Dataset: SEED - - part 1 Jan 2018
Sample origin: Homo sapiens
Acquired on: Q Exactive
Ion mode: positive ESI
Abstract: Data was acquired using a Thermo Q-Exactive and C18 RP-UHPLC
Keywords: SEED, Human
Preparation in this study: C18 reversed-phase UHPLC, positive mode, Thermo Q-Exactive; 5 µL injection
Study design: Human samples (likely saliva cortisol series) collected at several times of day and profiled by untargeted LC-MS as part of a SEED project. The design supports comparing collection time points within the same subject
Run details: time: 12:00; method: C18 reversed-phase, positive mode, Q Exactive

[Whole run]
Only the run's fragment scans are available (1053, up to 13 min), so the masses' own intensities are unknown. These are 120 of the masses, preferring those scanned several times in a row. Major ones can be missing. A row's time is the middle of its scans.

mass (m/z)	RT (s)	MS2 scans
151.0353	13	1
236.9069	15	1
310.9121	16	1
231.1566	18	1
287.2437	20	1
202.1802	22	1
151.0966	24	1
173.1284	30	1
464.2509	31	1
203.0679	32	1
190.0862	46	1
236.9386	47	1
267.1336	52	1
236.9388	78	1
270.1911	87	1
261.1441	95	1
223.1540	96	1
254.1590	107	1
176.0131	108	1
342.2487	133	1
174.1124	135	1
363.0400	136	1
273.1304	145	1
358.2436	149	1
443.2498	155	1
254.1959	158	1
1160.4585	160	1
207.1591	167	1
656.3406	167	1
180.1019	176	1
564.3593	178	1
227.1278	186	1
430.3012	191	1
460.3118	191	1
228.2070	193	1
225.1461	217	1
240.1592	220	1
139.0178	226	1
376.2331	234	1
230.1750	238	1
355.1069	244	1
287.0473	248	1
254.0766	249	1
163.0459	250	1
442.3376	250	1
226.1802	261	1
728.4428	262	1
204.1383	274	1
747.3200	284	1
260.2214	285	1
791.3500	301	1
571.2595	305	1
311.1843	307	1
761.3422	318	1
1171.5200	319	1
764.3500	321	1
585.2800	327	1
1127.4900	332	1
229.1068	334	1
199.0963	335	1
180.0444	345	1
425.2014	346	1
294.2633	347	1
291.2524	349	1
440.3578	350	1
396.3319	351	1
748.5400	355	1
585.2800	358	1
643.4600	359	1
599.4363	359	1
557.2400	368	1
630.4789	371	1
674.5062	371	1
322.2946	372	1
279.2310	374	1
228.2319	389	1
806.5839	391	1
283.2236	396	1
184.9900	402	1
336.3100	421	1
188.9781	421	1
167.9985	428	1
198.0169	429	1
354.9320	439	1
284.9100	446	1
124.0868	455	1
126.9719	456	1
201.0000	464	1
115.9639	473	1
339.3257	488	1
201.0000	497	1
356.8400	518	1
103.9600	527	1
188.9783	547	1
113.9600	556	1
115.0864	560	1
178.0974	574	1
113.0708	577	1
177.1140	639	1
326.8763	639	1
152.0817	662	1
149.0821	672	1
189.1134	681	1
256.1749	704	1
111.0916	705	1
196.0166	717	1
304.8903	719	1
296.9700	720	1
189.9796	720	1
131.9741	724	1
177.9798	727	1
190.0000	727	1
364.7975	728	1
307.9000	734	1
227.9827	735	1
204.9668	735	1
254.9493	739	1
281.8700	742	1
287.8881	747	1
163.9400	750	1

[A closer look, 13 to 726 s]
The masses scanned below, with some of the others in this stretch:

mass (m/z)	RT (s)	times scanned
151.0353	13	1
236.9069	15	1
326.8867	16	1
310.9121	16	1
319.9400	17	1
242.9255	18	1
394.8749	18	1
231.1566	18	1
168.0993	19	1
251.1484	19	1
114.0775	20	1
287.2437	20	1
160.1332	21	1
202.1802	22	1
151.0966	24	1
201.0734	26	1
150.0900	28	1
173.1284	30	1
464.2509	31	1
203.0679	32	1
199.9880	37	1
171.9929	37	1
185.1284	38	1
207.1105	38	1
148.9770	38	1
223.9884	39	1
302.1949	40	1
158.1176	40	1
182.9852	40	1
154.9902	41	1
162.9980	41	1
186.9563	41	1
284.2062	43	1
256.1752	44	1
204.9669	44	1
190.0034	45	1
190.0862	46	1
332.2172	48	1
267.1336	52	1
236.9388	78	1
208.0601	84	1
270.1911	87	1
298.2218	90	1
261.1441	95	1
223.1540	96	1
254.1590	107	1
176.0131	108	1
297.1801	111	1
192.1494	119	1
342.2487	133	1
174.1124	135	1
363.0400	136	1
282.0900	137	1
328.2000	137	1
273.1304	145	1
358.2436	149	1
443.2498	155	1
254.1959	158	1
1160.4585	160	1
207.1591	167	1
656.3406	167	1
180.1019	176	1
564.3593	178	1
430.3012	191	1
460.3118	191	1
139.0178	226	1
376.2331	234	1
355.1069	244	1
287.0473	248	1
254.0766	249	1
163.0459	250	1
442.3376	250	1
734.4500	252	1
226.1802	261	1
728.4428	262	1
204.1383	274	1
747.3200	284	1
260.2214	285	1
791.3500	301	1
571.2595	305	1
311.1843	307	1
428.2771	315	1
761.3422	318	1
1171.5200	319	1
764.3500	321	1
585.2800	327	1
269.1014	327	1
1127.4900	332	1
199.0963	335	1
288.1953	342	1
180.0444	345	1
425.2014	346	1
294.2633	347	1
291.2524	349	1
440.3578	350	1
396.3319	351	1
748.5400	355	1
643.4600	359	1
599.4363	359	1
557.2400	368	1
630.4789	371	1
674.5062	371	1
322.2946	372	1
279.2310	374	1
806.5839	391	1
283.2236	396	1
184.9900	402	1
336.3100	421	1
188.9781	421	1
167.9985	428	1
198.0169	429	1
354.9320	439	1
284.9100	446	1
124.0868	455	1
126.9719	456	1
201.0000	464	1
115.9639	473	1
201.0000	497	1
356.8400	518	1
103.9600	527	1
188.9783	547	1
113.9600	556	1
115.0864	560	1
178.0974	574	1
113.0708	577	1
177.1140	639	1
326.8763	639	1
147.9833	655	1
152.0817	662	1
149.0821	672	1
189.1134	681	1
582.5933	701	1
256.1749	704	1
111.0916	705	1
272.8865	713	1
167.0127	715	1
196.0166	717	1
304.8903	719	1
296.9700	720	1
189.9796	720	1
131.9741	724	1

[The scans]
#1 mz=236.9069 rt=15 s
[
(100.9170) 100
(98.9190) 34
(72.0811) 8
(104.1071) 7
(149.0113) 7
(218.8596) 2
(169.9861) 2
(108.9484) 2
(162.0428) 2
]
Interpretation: Reads as inorganic or metal-containing ion. (p = 0.80)

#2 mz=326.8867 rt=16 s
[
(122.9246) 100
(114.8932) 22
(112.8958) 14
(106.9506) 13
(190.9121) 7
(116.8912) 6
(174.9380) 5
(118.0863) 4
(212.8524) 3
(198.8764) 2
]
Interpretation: Reads as inorganic or metal-containing ion. (p = 0.80)

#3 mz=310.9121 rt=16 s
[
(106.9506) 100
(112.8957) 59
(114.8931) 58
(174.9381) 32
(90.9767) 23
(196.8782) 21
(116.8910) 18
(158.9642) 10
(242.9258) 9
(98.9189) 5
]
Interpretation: Reads as inorganic or metal-containing ion. (p = 0.80)

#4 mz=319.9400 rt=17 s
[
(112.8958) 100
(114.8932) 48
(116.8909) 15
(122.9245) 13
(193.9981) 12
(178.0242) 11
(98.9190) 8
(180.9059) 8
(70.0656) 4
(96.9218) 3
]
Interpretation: Reads as inorganic or metal-containing ion. (p = 0.65)

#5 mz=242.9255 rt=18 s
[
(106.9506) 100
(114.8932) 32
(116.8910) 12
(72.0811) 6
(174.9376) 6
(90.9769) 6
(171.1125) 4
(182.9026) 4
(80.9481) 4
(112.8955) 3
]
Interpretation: Reads as inorganic or metal-containing ion. (p = 0.80)

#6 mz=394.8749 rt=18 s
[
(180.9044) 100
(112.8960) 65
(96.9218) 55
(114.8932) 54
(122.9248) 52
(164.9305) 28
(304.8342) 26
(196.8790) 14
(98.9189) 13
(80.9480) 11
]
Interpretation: Reads as inorganic or metal-containing ion. (p = 0.65)

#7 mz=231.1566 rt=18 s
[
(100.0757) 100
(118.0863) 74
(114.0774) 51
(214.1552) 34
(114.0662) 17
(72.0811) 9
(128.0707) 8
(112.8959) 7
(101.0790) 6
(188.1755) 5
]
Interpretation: By mass alone: 114.0662 C4H8N3O+, 72.0811 C4H10N+. Ranked ion formulas (unconfirmed): C8H19N6O2+, score 0.10. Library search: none.

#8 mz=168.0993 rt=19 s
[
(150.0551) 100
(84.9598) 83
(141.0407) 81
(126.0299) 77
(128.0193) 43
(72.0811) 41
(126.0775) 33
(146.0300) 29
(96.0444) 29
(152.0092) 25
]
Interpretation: The ion is C7H15NNaO2+. Another ion of the same compound would help confirm this. Some main peaks are unassigned, so the spectrum may be mixed.

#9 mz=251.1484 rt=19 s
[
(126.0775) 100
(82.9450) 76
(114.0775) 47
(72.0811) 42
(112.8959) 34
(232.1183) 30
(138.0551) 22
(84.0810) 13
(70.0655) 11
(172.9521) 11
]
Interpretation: The ion at 126.0775 would be the monomer if this is a proton-bound dimer. By mass alone: 84.0810 C5H10N+, 72.0811 C4H10N+, 70.0655 C4H8N+. No confident formula. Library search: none.

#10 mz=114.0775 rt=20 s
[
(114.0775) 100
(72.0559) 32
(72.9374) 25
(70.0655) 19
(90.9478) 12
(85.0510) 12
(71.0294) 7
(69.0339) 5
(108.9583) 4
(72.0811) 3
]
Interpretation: Likely formula C3H7N5 ([M+H]+, ion C3H8N5+).

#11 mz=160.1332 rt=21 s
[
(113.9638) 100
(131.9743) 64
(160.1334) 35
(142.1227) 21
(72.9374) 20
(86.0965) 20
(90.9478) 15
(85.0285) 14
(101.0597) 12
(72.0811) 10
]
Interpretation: Best ion formula, uncertain: C8H18NO2+. Some main peaks are unassigned, so the spectrum may be mixed.

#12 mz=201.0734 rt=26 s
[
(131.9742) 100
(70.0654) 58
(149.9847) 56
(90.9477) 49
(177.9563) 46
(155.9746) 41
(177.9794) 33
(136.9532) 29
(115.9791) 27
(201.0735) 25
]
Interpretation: Reads as inorganic or metal-containing ion. This scan alone may not settle the call. (p = 0.78)

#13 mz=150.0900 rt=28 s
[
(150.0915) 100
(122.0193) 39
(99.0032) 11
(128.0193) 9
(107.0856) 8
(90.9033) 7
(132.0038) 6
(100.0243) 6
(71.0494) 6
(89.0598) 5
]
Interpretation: By mass alone: 107.0856 C8H11+, 89.0598 C4H9O2+, 71.0494 C4H7O+. No confident formula. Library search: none.

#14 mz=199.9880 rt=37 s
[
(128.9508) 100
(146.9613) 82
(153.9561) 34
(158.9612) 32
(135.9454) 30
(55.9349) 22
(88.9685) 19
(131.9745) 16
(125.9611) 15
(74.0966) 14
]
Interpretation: Reads as inorganic or metal-containing ion. (p = 0.80)

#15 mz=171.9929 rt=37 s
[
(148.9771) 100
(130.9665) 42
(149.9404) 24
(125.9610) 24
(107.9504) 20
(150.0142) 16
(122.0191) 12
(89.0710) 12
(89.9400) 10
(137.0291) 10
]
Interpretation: Reads as inorganic or metal-containing ion. (p = 0.80)

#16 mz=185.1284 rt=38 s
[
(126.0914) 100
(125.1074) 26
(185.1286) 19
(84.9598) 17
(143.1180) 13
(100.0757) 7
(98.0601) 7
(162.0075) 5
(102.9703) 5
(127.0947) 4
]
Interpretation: Tentatively N-[3-(2-oxopyrrolidin-1-yl)propyl]acetamide, CC(=O)NCCCN1CCCC1=O (C9H16N2O2, [M+H]+). (p = 0.51).
Peaks:
  185.1286 = C9H17N2O2+ precursor
  143.1180 = C7H15N2O+ (loss of C2H2O)
  126.0914 = C7H12NO+ (loss of C2H5NO)
  125.1074 = C7H13N2+ (loss of C2H4O2)
  100.0757 = C5H10NO+ (loss of C4H7NO)
  98.0601 = C5H8NO+ (loss of C4H9NO)
Ranked candidates for C9H16N2O2 [M+H]+:
  N-[3-(2-oxopyrrolidin-1-yl)propyl]acetamide, CC(=O)NCCCN1CCCC1=O (0.51)
  none of these (0.49)

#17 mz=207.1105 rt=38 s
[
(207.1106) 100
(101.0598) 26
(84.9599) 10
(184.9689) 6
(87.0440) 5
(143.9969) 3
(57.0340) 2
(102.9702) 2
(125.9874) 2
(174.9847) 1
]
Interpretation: Comes out with scan 16, and together they fit one molecule, C9H16N2O2, as [M+H]+ there and [M+Na]+ here. So this ion is probably C9H16N2NaO2+.
Peaks:
  207.1106 = C9H16N2NaO2+ precursor
  101.0598 = C5H9O2+
  87.0440 = C4H7O2+
  57.0340 = C3H5O+

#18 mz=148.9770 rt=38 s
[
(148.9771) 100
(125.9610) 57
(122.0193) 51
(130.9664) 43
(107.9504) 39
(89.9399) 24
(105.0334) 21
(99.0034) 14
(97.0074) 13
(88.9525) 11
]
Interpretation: Reads as inorganic or metal-containing ion. (p = 0.80)

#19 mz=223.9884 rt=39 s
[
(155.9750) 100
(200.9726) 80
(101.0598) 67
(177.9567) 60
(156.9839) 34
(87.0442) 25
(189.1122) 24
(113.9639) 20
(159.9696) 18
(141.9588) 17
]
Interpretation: Reads as inorganic or metal-containing ion. (p = 0.80)

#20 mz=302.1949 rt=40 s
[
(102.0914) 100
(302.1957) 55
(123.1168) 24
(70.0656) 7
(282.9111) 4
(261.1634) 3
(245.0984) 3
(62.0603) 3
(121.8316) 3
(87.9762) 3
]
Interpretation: Tentatively CC1(C)CC(OC(=O)CCC(=O)O)CC(C)(C)N1CCO (C15H27NO5, [M+H]+). (p = 0.62).
Peaks:
  302.1957 = C15H28NO5+ precursor
  123.1168 = C9H15+
  102.0914 = C5H12NO+
  70.0656 = C4H8N+
Ranked candidates for C15H27NO5 [M+H]+:
  CC1(C)CC(OC(=O)CCC(=O)O)CC(C)(C)N1CCO (0.62)
  CC1(C)CC(O)CC(C)(C)N1CCOC(=O)CCC(=O)O (0.05)
  CCON1C(C)(C)CC(OC(=O)CCC(=O)O)CC1(C)C (0.04)
  CC(O)N1C(C)(C)CC(OC(=O)CCC(=O)O)CC1(C)C (0.03)
  none of these (0.26)

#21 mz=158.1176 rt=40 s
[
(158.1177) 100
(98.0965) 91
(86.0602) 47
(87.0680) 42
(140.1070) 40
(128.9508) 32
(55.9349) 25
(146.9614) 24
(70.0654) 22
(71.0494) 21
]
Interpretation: Likely formula C8H15NO2 ([M+H]+, ion C8H16NO2+). (p = 0.74).
Peaks:
  158.1177 = C8H16NO2+ precursor
  140.1070 = C8H14NO+ (loss of H2O)
  98.0965 = C6H12N+ (loss of C2H4O2)
  86.0602 = C4H8NO+ (loss of C4H8O)
  71.0494 = C4H7O+ (loss of C4H9NO)
  70.0654 = C4H8N+ (loss of C4H8O2)

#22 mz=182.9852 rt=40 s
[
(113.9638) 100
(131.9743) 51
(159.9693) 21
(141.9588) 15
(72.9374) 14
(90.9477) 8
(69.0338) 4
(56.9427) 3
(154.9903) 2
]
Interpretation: Reads as inorganic or metal-containing ion. (p = 0.80)

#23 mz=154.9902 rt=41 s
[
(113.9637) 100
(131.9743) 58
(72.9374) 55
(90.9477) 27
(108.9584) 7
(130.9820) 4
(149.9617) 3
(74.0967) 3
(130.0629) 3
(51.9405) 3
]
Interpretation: Reads as inorganic or metal-containing ion. (p = 0.80)

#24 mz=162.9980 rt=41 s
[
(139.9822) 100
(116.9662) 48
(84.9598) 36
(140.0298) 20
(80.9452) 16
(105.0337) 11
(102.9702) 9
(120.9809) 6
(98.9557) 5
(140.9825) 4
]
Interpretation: Reads as inorganic or metal-containing ion. This scan alone may not settle the call. (p = 0.78)

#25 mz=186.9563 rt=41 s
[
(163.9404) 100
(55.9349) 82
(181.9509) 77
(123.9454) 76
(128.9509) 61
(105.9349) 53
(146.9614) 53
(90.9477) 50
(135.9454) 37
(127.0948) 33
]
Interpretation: Reads as inorganic or metal-containing ion. (p = 0.80)

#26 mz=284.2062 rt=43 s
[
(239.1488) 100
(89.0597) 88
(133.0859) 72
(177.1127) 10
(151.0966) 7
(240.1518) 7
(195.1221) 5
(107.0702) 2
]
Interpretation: Tentatively 3,6,9,12,15-Pentaoxaheptadecan-1-ol, CCOCCOCCOCCOCCOCCO (C12H26O6, [M+NH4]+). (p = 0.55). Likely class: Organooxygen compounds.
Peaks:
  239.1488 = C10H23O6+ (loss of C2H7N)
  195.1221 = C8H19O5+ (loss of C4H11NO)
  151.0966 = C6H15O4+
  133.0859 = C6H13O3+
  89.0597 = C4H9O2+
Ranked candidates for C12H26O6 [M+NH4]+:
  3,6,9,12,15-Pentaoxaheptadecan-1-ol, CCOCCOCCOCCOCCOCCO (0.55)
  none of these (0.45)

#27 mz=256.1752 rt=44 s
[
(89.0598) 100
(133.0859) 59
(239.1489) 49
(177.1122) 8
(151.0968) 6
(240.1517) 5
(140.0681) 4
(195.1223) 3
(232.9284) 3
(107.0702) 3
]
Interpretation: [M+NH4]+ of C10H22O6; probably pentaethylene glycol, OCCOCCOCCOCCOCCO or a near isomer. (p = 0.75).
Peaks:
  239.1489 = C10H23O6+ (loss of NH3)
  177.1122 = C8H17O4+
  151.0968 = C6H15O4+
  133.0859 = C6H13O3+
  89.0598 = C4H9O2+
Ranked candidates for C10H22O6 [M+NH4]+:
  pentaethylene glycol, OCCOCCOCCOCCOCCO (0.46)
  none of these (0.54)

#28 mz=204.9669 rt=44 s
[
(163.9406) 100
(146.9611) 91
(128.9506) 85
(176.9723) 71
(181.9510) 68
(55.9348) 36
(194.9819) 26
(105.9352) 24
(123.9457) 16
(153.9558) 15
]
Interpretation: Reads as inorganic or metal-containing ion. (p = 0.80)

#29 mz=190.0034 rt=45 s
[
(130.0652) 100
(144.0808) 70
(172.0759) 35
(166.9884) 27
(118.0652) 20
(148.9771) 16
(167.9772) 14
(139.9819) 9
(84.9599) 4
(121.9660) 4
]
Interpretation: Reads as inorganic or metal-containing ion. This scan alone may not settle the call. (p = 0.78)

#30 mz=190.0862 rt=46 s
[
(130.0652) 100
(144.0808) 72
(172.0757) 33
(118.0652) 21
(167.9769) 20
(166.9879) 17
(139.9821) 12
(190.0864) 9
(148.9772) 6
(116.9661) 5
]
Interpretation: Likely formula C11H11NO2 ([M+H]+, ion C11H12NO2+). (p = 0.88). Likely class: Indoles and derivatives.
Peaks:
  190.0864 = C11H12NO2+ precursor
  172.0757 = C11H10NO+ (loss of H2O)
  144.0808 = C10H10N+ (loss of CH2O2)
  130.0652 = C9H8N+ (loss of C2H4O2)
  118.0652 = C8H8N+ (loss of C3H4O2)
Ranked candidates for C11H11NO2 [M+H]+:
  2-hydroxy-3-(1H-indol-3-yl)propanal, O=CC(O)Cc1c[nH]c2ccccc12 (0.25)
  2-hydroxy-3-(1H-indol-2-yl)propanal, O=CC(O)Cc1cc2ccccc2[nH]1 (0.05)
  none of these (0.70)

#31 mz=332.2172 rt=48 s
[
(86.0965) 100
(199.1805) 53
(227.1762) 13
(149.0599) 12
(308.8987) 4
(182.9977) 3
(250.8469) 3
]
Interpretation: Likely formula C15H29N3O5 ([M+H]+, ion C15H30N3O5+). (p = 0.95). Likely class: Polypeptides.
Peaks:
  227.1762 = C12H23N2O2+
  199.1805 = C11H23N2O+
  149.0599 = C9H9O2+
  86.0965 = C5H12N+
Ranked candidates for C15H29N3O5 [M+H]+:
  Ile-Ile-Ser, CCC(C)C(N)C(=O)NC(C(=O)NC(CO)C(=O)O)C(C)CC (0.09)
  Ile-Leu-Ser, CCC(C)C(N)C(=O)NC(CC(C)C)C(=O)NC(CO)C(=O)O (0.08)
  Leu-Ile-Ser, CCC(C)C(NC(=O)C(N)CC(C)C)C(=O)NC(CO)C(=O)O (0.07)
  Leu-Leu-Ser, CC(C)CC(N)C(=O)NC(CC(C)C)C(=O)NC(CO)C(=O)O (0.05)
  none of these (0.71)

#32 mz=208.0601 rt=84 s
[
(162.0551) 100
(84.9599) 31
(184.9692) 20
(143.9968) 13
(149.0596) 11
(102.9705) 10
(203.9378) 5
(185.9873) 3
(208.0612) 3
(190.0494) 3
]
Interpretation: Reads as calcium adduct ion (CaC4H14N3O4+). (p = 0.60)

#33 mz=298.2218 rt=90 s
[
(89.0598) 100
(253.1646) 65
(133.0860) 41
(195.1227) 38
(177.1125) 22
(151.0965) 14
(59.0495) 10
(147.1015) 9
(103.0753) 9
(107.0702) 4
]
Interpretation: Best ion formula, uncertain: C13H32NO6+. (p = 0.61).
Peaks:
  253.1646 = C11H25O6+ (loss of C2H7N)
  195.1227 = C8H19O5+
  151.0965 = C6H15O4+
  147.1015 = C7H15O3+
  133.0860 = C6H13O3+
  103.0753 = C5H11O2+
  89.0598 = C4H9O2+
  59.0495 = C3H7O+

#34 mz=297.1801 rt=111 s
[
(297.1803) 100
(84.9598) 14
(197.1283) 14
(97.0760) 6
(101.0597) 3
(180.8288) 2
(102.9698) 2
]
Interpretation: By mass alone: 101.0597 C5H9O2+, 97.0760 C5H9N2+. No confident formula. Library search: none.

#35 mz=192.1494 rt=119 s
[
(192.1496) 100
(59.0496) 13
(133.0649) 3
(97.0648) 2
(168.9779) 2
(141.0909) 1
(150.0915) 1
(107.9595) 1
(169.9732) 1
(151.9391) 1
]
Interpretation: No confident formula. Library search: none.

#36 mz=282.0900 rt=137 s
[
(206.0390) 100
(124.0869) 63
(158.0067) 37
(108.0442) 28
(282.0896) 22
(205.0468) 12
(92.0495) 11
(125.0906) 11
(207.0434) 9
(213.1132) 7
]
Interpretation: By mass alone: 124.0869 C6H10N3+, 108.0442 C6H6NO+, 92.0495 C6H6N+. No confident formula. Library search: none.

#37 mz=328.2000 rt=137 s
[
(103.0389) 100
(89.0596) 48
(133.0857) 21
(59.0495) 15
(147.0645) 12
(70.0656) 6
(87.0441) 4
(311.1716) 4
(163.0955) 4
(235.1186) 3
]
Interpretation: By mass alone: 103.0389 C4H7O3+, 89.0596 C4H9O2+, 70.0656 C4H8N+, 59.0495 C3H7O+. No confident formula. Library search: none.

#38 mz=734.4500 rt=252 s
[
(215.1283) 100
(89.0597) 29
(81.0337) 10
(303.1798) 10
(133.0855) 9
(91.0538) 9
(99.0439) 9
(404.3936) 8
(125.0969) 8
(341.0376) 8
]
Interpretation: Best ion formula, uncertain: C33H68NO16+. This scan alone may not settle the call. (p = 0.75).
Peaks:
  303.1798 = C15H27O6+
  215.1283 = C11H19O4+
  133.0855 = C6H13O3+
  125.0969 = C8H13O+
  99.0439 = C5H7O2+
  91.0538 = C7H7+
  89.0597 = C4H9O2+
  81.0337 = C5H5O+

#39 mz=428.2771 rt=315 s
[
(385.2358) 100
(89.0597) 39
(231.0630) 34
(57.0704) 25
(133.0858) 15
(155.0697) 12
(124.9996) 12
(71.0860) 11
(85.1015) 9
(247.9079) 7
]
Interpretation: Ranked ion formulas (unconfirmed): C19H43NO7P+, score 0.76. Assuming C19H43NO7P+: fragments: 385.2358 C17H38O7P+, 231.0630 C6H16O7P+, 155.0697 C8H11O3+, 133.0858 C6H13O3+, 124.9996 C2H6O4P+, 89.0597 C4H9O2+, 85.1015 C6H13+, 71.0860 C5H11+, 57.0704 C4H9+. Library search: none.

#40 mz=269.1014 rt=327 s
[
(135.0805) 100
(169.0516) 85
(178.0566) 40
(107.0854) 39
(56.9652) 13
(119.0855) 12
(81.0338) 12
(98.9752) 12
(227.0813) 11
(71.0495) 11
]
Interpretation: By mass alone: 135.0805 C9H11O+, 119.0855 C9H11+, 107.0854 C8H11+, 81.0338 C5H5O+, 71.0495 C4H7O+. No confident formula. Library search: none.

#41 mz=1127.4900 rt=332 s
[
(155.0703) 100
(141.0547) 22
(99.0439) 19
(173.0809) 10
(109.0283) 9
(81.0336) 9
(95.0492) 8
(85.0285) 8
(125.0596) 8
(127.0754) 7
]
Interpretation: [M+H]+ of C54H78O25; a weak lead is Demethyl chromomycin A4, COC(C(=O)C(O)C(C)O)C1Cc2cc3cc(OC4CC(OC5CC(O)C(OC)C(C)O5)C(OC(C)=O)C(C)O4)c(C)c(O)c3c(O)c2C(=O)C1OC1CC(OC2CC(OC3CC(C)(O)C(O)C(C)O3)C(O)C(C)O2)C(O)CO1 or something close to it. (p = 0.51).
Peaks:
  173.0809 = C8H13O4+
  155.0703 = C8H11O3+
  141.0547 = C7H9O3+
  127.0754 = C7H11O2+
  125.0596 = C7H9O2+
  109.0283 = C6H5O2+
  99.0439 = C5H7O2+
  95.0492 = C6H7O+
  85.0285 = C4H5O2+
  81.0336 = C5H5O+

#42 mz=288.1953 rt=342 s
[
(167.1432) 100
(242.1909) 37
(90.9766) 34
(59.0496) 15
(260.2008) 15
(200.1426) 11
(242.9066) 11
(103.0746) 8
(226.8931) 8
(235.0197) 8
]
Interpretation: The ion is C18H26NO2+. This scan alone may not settle the call. (p = 0.95).
Peaks:
  260.2008 = C17H26NO+ (loss of CO)
  242.1909 = C17H24N+ (loss of CH2O2)
  200.1426 = C14H18N+ (loss of C4H8O2)
  167.1432 = C11H19O+
  103.0746 = C5H11O2+
  59.0496 = C3H7O+

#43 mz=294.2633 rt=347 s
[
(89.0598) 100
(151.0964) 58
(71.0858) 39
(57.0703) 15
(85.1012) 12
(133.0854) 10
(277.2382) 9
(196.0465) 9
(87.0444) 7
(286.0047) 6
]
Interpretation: Tentatively 2-[2-(2-nonoxyethoxy)ethoxy]ethanol, CCCCCCCCCOCCOCCOCCO (C15H32O4, [M+NH4]+). (p = 0.52).
Peaks:
  277.2382 = C15H33O4+ (loss of NH3)
  151.0964 = C6H15O4+
  87.0444 = C4H7O2+
  85.1012 = C6H13+
  71.0858 = C5H11+
  57.0703 = C4H9+
Ranked candidates for C15H32O4 [M+NH4]+:
  2-[2-(2-nonoxyethoxy)ethoxy]ethanol, CCCCCCCCCOCCOCCOCCO (0.52)
  2-[2-[2-(7-methyloctoxy)ethoxy]ethoxy]ethanol, CC(C)CCCCCCOCCOCCOCCO (0.03)
  none of these (0.45)

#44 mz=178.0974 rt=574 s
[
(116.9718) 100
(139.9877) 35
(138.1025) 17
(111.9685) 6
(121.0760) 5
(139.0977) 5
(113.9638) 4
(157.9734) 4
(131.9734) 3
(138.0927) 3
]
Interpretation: By mass alone: 138.1025 C7H12N3+, 121.0760 C7H9N2+. No confident formula. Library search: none.

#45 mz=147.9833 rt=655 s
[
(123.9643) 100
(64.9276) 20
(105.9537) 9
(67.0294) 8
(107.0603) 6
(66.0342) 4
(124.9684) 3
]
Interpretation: Reads as inorganic or metal-containing ion. (p = 0.80)

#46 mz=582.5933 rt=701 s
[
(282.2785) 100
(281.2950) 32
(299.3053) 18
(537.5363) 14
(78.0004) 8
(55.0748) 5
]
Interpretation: [M+NH4]+ of C36H72N2O2; a weak lead is N-[2-(hexadecanoylamino)ethyl]octadecanamide, CCCCCCCCCCCCCCCCCC(=O)NCCNC(=O)CCCCCCCCCCCCCCC or something close to it. (p = 0.65).
Peaks:
  537.5363 = C34H69N2O2+ (loss of C2H7N)
  299.3053 = C18H39N2O+
  282.2785 = C18H36NO+
  281.2950 = C18H37N2+

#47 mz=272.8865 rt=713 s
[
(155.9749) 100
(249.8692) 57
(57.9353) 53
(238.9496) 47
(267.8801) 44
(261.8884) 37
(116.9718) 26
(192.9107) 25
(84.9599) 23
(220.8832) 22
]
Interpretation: Reads as inorganic or metal-containing ion. (p = 0.65)

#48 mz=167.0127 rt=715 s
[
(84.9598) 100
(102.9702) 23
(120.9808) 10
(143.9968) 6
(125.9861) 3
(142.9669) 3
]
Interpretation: Reads as inorganic or metal-containing ion. (p = 0.80)

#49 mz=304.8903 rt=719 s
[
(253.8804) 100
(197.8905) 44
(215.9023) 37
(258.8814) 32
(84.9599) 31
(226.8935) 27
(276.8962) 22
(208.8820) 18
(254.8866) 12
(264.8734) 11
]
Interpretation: Reads as inorganic or metal-containing ion. (p = 0.80)

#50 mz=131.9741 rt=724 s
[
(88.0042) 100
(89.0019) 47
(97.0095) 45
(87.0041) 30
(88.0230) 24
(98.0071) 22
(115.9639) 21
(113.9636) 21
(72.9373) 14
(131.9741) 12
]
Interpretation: Reads as iron adduct ion (FeC2H6NO2+). This scan alone may not settle the call. (p = 0.95)

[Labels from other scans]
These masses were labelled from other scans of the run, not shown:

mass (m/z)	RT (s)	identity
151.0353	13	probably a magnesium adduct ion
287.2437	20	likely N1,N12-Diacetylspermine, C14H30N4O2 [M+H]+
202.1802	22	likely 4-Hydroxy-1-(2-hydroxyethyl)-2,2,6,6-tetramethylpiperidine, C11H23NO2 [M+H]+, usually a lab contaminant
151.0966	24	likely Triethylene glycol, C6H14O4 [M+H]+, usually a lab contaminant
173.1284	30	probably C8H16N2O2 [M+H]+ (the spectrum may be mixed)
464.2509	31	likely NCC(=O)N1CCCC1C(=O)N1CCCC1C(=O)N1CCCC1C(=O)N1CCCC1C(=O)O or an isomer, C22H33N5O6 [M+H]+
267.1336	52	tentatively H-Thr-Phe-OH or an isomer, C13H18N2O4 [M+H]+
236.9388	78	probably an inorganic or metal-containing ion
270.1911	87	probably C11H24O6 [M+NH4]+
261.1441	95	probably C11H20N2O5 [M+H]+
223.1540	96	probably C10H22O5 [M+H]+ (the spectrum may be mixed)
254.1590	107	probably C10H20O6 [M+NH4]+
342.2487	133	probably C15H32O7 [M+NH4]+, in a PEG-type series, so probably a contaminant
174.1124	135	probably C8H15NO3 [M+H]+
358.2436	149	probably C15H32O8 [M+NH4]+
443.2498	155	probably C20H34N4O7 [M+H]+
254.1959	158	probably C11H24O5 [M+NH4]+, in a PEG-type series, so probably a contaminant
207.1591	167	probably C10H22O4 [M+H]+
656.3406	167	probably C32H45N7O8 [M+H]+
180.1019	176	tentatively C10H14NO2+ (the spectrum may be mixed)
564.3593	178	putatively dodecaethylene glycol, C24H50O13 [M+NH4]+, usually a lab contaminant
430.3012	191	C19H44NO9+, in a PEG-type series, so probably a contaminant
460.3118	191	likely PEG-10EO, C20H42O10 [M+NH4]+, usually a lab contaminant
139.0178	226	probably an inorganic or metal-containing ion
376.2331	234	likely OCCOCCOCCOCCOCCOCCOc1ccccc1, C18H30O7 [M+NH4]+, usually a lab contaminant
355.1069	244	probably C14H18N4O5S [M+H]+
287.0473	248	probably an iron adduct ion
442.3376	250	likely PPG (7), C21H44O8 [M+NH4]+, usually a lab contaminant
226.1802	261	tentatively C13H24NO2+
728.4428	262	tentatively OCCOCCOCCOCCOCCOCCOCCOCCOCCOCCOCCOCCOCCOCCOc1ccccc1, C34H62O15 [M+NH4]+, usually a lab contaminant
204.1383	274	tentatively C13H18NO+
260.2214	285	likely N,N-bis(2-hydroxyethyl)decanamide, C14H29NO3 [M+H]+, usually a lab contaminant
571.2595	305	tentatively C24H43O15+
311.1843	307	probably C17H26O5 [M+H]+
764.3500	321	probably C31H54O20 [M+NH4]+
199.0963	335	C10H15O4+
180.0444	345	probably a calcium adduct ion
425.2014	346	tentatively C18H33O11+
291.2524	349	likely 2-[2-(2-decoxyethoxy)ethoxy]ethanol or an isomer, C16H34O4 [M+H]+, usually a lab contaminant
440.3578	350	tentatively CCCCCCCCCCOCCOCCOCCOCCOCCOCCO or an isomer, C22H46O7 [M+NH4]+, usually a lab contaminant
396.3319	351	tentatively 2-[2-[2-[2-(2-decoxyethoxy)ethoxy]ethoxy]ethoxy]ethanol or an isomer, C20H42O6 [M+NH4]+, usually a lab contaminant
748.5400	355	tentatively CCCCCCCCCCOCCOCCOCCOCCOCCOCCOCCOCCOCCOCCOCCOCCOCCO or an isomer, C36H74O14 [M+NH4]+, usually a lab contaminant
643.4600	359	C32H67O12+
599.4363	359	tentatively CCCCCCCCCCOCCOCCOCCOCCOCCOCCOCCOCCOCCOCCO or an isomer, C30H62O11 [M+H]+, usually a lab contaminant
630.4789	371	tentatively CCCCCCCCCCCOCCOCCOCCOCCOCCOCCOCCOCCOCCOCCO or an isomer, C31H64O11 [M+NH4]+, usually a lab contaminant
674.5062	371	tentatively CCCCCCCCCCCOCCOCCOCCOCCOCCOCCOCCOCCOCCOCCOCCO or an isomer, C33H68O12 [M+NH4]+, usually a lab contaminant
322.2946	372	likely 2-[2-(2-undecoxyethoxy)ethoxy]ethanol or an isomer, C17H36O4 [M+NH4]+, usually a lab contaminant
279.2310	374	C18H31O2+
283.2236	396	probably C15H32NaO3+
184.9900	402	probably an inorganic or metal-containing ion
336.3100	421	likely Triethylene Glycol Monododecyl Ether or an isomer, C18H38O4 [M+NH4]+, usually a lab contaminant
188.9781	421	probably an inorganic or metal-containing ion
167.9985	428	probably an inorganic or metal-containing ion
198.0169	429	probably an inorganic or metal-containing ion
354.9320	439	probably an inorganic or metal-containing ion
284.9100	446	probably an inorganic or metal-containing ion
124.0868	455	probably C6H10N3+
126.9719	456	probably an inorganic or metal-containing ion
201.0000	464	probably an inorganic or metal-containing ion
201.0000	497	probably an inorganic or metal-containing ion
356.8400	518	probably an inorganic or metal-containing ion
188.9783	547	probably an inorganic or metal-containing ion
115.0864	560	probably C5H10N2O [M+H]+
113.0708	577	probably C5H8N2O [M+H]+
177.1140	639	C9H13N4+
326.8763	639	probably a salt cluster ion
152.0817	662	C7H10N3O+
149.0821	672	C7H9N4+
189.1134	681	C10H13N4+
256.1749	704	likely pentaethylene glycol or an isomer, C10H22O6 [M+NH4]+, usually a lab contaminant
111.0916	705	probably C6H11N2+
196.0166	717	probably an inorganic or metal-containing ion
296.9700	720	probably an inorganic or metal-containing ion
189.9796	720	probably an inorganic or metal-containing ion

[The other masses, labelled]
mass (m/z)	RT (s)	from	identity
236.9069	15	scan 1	probably an inorganic or metal-containing ion
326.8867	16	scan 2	probably an inorganic or metal-containing ion
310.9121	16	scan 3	probably an inorganic or metal-containing ion
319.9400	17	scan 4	probably an inorganic or metal-containing ion
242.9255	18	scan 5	probably an inorganic or metal-containing ion
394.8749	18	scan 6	probably an inorganic or metal-containing ion
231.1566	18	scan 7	no label
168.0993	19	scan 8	probably C7H15NNaO2+ (the spectrum may be mixed)
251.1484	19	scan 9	no label
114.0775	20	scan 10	probably C3H7N5 [M+H]+
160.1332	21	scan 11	tentatively C8H18NO2+ (the spectrum may be mixed)
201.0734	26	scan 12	probably an inorganic or metal-containing ion
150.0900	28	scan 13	no label
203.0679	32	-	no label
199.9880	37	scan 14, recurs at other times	probably an inorganic or metal-containing ion (perhaps background, or a peak's tail)
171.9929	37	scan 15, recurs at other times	probably an inorganic or metal-containing ion (perhaps background, or a peak's tail)
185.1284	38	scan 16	tentatively N-[3-(2-oxopyrrolidin-1-yl)propyl]acetamide, C9H16N2O2 [M+H]+
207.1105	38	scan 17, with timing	probably [M+Na]+ of the molecule that gives 185.1284 (tentatively N-[3-(2-oxopyrrolidin-1-yl)propyl]acetamide)
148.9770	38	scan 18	probably an inorganic or metal-containing ion
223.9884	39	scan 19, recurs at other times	probably an inorganic or metal-containing ion (perhaps background, or a peak's tail)
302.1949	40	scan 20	tentatively CC1(C)CC(OC(=O)CCC(=O)O)CC(C)(C)N1CCO, C15H27NO5 [M+H]+, usually a lab contaminant
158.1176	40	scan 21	probably C8H15NO2 [M+H]+
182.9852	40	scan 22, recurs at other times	probably an inorganic or metal-containing ion (perhaps background, or a peak's tail)
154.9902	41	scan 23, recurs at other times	probably an inorganic or metal-containing ion (perhaps background, or a peak's tail)
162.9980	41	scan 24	probably an inorganic or metal-containing ion
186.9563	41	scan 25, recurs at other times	probably an inorganic or metal-containing ion (perhaps background, or a peak's tail)
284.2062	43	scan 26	tentatively 3,6,9,12,15-Pentaoxaheptadecan-1-ol, C12H26O6 [M+NH4]+, usually a lab contaminant
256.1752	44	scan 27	likely pentaethylene glycol or an isomer, C10H22O6 [M+NH4]+, usually a lab contaminant
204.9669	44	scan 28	probably an inorganic or metal-containing ion
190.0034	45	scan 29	probably an inorganic or metal-containing ion
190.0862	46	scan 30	probably C11H11NO2 [M+H]+
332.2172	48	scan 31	probably C15H29N3O5 [M+H]+
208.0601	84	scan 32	probably a calcium adduct ion
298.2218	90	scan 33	tentatively C13H32NO6+
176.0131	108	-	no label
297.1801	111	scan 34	no label
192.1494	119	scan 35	no label
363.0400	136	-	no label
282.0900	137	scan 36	no label
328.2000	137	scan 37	no label
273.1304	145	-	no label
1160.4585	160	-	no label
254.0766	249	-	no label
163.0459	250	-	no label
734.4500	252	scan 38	tentatively C33H68NO16+
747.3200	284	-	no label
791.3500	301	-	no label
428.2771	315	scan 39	no label
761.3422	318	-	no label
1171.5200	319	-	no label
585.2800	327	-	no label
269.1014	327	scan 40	no label
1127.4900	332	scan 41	tentatively Demethyl chromomycin A4 or an isomer, C54H78O25 [M+H]+
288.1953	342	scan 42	probably C18H26NO2+
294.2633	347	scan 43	tentatively 2-[2-(2-nonoxyethoxy)ethoxy]ethanol, C15H32O4 [M+NH4]+, usually a lab contaminant
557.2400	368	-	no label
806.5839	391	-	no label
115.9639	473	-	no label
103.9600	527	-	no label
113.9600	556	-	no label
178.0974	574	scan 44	no label
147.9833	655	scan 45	probably an inorganic or metal-containing ion
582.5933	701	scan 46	tentatively N-[2-(hexadecanoylamino)ethyl]octadecanamide or an isomer, C36H72N2O2 [M+NH4]+, usually a lab contaminant
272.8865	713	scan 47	probably an inorganic or metal-containing ion
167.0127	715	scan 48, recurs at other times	probably an inorganic or metal-containing ion (perhaps background, or a peak's tail)
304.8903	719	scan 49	probably an inorganic or metal-containing ion
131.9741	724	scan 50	probably an iron adduct ion

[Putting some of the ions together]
- At 38 s, 2 masses probably come from one molecule, tentatively N-[3-(2-oxopyrrolidin-1-yl)propyl]acetamide (C9H16N2O2): 185.1284 [M+H]+ and 207.1105 [M+Na]+.